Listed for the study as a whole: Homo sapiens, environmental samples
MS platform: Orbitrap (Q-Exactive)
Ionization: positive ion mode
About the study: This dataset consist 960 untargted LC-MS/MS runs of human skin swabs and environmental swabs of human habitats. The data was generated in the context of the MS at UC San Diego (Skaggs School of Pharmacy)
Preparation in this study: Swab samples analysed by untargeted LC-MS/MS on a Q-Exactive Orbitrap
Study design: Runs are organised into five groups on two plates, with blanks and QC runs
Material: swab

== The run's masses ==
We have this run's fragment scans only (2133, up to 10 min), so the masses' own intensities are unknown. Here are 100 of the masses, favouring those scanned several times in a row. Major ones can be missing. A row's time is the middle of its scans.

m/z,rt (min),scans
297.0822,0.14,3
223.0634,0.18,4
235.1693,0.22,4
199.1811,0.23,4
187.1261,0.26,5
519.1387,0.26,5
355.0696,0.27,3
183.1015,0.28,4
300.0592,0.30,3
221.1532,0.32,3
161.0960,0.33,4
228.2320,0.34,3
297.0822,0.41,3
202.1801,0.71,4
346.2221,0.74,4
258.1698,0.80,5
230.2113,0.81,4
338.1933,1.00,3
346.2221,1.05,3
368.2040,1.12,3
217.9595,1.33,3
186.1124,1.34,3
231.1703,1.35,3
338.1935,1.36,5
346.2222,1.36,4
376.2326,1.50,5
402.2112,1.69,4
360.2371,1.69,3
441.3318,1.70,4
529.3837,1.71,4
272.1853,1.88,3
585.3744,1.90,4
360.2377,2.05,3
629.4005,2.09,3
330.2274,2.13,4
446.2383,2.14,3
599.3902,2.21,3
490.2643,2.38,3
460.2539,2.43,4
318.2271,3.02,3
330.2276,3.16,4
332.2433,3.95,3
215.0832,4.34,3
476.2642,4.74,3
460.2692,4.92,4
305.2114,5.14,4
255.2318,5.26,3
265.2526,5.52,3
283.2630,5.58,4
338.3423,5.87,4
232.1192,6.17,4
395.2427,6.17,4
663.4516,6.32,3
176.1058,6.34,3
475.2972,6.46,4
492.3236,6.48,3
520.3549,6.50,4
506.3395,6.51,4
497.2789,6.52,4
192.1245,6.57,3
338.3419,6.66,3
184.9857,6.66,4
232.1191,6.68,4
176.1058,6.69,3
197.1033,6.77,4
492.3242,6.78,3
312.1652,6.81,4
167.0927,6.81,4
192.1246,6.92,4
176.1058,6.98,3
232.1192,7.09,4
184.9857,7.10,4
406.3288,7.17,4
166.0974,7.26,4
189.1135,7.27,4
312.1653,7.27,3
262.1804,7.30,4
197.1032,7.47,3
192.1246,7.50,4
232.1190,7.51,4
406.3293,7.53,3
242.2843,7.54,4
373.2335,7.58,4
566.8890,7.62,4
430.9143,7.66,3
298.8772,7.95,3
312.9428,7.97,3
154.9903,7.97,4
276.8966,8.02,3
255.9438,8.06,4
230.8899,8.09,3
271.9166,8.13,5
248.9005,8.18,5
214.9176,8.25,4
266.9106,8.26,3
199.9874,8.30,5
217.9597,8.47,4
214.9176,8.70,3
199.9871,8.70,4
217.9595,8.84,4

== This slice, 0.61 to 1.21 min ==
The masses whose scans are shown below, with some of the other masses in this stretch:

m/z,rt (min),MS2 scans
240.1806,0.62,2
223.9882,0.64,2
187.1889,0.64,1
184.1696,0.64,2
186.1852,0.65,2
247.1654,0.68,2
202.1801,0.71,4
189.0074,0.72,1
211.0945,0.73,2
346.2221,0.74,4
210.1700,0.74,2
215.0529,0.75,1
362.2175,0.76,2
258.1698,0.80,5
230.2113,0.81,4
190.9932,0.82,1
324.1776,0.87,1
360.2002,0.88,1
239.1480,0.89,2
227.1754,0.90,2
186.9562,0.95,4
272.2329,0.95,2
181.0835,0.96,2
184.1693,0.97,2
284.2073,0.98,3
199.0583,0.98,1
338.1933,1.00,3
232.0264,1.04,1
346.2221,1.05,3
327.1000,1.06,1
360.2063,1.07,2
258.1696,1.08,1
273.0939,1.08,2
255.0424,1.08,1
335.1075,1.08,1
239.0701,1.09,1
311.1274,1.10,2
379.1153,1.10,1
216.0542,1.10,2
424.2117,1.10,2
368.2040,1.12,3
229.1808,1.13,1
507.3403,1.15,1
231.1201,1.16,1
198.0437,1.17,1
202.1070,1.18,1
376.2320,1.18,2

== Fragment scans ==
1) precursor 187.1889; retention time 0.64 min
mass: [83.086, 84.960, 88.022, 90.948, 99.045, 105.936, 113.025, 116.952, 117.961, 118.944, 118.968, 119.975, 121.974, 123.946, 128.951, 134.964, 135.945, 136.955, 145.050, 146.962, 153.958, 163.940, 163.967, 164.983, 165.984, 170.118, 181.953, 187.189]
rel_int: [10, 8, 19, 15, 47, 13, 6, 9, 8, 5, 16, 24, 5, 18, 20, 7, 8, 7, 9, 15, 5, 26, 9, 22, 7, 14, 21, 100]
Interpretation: Unknown.

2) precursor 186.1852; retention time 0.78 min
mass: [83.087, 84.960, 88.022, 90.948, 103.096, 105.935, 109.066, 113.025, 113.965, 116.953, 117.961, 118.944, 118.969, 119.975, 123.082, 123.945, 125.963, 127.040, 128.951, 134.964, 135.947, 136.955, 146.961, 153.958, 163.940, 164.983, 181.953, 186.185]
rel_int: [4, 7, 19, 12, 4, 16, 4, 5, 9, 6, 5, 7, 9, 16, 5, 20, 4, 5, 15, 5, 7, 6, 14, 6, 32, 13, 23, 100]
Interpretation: Likely inorganic or metal-containing ion.

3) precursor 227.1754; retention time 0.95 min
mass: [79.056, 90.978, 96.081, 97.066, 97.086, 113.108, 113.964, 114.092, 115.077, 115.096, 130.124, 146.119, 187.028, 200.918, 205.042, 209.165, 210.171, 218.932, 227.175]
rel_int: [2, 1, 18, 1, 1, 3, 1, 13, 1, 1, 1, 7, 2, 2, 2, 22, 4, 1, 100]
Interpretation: Tentative composition C12H23N2O2+. This scan alone may not settle the call.
Annotated peaks:
227.175 precursor
209.165 C12H21N2O+
114.092 C6H12NO+
113.108 C6H13N2+
96.081 C6H10N+

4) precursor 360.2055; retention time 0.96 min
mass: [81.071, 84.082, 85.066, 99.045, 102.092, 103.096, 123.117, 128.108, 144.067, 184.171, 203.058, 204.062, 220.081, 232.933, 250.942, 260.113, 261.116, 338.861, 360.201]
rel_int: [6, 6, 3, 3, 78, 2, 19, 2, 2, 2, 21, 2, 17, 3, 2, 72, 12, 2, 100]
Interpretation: Low-mass fragments fit 102.092 C5H12NO+.

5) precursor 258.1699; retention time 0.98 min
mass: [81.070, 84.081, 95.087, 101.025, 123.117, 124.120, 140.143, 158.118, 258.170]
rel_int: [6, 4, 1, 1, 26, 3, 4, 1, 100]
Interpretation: Likely formula C13H20O4 ([M+NH4]+, ion C13H24NO4+).
Annotated peaks:
258.170 precursor
158.118 C8H16NO2+
95.087 C7H11+
81.070 C6H9+

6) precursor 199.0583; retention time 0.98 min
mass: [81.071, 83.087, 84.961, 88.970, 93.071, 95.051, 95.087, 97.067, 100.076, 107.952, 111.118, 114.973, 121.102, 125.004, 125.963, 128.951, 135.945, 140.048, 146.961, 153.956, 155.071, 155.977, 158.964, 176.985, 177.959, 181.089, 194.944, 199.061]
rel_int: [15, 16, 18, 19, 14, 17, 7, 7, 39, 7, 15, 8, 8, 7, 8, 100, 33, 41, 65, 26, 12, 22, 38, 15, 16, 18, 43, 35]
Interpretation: No confident match or formula.

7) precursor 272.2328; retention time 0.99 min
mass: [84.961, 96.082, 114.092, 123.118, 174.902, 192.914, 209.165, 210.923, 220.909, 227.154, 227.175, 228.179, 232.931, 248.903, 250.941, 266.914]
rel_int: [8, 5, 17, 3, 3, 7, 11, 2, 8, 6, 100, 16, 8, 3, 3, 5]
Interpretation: Candidate ion formulas, none certain: C14H30N3O2+ 0.12. Losses from the precursor: C2H7N to 227.175. Low-mass fragments fit 114.092 C6H12NO+.

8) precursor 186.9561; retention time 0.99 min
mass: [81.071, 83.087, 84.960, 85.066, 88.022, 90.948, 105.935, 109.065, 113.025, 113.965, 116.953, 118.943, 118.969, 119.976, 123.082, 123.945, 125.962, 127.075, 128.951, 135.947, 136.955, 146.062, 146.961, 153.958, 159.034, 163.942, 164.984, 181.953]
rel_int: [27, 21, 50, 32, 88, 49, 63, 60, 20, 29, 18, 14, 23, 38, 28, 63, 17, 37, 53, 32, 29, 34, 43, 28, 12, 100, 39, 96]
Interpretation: Likely inorganic or metal-containing ion. This scan alone may not settle the call.

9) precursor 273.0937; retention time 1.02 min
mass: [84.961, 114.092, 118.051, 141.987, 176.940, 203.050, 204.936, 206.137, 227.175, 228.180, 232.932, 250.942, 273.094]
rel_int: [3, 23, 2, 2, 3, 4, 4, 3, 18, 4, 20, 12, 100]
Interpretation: Likely inorganic or metal-containing ion. This scan alone may not settle the call.

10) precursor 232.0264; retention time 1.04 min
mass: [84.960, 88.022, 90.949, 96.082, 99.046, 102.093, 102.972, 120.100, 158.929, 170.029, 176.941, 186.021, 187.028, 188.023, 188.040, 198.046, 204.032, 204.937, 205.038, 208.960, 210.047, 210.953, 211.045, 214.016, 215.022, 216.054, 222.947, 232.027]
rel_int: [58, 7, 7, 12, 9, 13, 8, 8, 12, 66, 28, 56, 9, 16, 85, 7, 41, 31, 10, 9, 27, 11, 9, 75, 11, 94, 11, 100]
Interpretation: Losses from the precursor: H2O to 214.016, CO to 204.032, CH2O2 to 186.021.

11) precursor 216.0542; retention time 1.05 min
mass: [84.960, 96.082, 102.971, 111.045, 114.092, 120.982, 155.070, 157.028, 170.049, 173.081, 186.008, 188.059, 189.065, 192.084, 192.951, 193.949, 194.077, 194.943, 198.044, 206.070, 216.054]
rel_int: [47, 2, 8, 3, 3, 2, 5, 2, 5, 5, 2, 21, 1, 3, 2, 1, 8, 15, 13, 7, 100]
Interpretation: Reads as calcium adduct ion (CaC8H13N2ONa+).

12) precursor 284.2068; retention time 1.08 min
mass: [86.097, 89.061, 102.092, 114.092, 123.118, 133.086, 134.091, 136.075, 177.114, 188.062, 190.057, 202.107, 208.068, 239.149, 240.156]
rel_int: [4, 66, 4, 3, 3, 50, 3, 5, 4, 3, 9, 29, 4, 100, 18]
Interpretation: Likely formula C12H26O6 ([M+NH4]+, ion C12H30NO6+). This scan alone may not settle the call.
Annotated peaks:
239.149 C10H23O6+
133.086 C6H13O3+

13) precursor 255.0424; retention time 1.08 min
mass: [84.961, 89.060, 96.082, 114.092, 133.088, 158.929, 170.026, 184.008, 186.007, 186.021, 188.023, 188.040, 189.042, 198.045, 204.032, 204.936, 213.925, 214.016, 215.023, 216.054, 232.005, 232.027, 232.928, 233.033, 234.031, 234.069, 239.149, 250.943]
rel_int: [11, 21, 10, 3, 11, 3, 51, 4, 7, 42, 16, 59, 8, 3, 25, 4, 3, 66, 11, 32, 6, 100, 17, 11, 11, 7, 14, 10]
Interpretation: Reads as iron adduct ion (FeC10H14N3Na+).

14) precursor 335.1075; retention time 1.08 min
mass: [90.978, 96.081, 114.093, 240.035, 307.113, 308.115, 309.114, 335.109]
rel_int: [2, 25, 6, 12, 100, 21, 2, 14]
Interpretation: Candidate ion formulas, none certain: C12H19N2O9+ 0.46; C16H19N2O4S+ 0.16. Losses from the precursor: CO to 307.113. Low-mass fragments fit 96.081 C6H10N+.

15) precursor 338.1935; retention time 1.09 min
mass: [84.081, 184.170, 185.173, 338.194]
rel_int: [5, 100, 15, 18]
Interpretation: Tentatively COC(=O)CCC(=O)OCCN1C(C)(C)CC(O)CC1(C)C or a related isomer (C16H29NO5, [M+Na]+). This ion alone may not settle the call.
Annotated peaks:
338.194 precursor
184.170 C11H22NO+
84.081 C5H10N+

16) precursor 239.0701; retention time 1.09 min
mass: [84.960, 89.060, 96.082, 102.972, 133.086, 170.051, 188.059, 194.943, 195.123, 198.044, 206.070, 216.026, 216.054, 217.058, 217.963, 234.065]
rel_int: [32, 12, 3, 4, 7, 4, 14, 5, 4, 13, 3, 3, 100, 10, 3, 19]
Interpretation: Reads as calcium adduct ion (CaC9H15N2O3+).

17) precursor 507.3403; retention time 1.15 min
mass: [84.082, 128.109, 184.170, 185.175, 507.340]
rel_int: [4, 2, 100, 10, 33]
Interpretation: Tentative composition C26H48N2NaO6+. This ion alone may not settle the call.
Annotated peaks:
507.340 precursor
184.170 C11H22NO+

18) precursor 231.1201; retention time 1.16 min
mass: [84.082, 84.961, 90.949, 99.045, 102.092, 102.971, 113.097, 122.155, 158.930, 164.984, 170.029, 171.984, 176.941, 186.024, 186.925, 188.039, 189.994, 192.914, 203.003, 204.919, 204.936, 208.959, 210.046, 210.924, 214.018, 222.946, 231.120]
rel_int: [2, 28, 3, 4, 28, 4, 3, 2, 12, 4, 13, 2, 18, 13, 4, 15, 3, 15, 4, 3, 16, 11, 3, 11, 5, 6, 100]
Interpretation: Ion formula C9H20NaO5+; adduct and structure open. This ion alone may not settle the call. Much of the strong signal is not assigned to this ion.

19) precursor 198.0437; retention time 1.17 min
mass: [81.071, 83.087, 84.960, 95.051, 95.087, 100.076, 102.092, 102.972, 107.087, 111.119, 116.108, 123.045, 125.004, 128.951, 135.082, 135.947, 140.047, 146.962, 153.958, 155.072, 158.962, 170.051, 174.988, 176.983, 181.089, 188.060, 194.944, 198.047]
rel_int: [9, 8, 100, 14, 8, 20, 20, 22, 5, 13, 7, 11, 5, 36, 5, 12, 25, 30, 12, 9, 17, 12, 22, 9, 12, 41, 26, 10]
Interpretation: Low-mass fragments fit 123.045 C7H7O2+, 102.092 C5H12NO+, 100.076 C5H10NO+.

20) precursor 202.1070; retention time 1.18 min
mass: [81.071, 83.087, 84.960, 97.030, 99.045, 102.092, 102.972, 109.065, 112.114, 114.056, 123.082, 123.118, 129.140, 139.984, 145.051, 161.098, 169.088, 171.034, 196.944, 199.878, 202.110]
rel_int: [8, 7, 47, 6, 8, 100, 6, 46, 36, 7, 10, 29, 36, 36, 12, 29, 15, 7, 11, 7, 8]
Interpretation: Tentative composition C9H16NO4+. This scan alone may not settle the call.

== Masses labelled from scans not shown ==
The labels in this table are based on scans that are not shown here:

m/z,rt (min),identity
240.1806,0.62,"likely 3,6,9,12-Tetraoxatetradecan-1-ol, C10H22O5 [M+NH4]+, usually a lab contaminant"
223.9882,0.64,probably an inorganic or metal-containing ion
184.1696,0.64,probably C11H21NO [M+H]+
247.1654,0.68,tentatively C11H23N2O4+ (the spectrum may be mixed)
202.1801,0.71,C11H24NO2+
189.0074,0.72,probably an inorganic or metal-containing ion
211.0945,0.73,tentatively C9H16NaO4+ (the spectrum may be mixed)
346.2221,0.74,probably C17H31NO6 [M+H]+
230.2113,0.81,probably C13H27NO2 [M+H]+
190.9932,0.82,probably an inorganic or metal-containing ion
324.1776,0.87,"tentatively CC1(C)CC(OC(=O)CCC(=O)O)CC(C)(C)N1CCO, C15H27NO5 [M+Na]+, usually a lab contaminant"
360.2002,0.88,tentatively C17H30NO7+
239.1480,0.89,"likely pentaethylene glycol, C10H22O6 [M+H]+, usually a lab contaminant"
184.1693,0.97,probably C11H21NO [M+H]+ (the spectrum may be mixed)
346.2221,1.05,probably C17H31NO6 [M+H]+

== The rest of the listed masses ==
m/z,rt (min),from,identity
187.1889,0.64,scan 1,unassigned
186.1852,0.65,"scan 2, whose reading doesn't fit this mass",unassigned
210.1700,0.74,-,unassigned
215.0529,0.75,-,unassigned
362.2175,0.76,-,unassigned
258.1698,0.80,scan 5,probably C13H20O4 [M+NH4]+
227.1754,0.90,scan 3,tentatively C12H23N2O2+
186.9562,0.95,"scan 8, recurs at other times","probably an inorganic or metal-containing ion (perhaps background, or a peak's tail)"
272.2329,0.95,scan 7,unassigned
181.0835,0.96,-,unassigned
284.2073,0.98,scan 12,probably C12H26O6 [M+NH4]+
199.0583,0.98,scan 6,unassigned
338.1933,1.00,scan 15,"tentatively COC(=O)CCC(=O)OCCN1C(C)(C)CC(O)CC1(C)C or an isomer, C16H29NO5 [M+Na]+, usually a lab contaminant"
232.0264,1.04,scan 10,unassigned
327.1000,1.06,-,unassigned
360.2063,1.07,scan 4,unassigned
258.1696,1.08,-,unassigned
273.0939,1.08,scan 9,probably an inorganic or metal-containing ion
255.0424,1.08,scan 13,probably an iron adduct ion
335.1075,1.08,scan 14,unassigned
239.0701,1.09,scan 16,probably a calcium adduct ion
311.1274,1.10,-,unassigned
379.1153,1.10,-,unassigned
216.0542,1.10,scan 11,probably a calcium adduct ion
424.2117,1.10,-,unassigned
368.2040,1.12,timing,probably [M+Na]+ of the molecule that gives 346.2221 (C17H31NO6)
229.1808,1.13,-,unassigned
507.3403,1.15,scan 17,tentatively C26H48N2NaO6+
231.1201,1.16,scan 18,probably C9H20NaO5+ (the spectrum may be mixed)
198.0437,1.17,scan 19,unassigned
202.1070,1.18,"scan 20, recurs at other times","tentatively C9H16NO4+ (perhaps background, or a peak's tail)"
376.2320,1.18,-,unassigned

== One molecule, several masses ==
- At 1.05 min, 2 masses probably come from one molecule, C17H31NO6: 346.2221 [M+H]+ and 368.2040 [M+Na]+.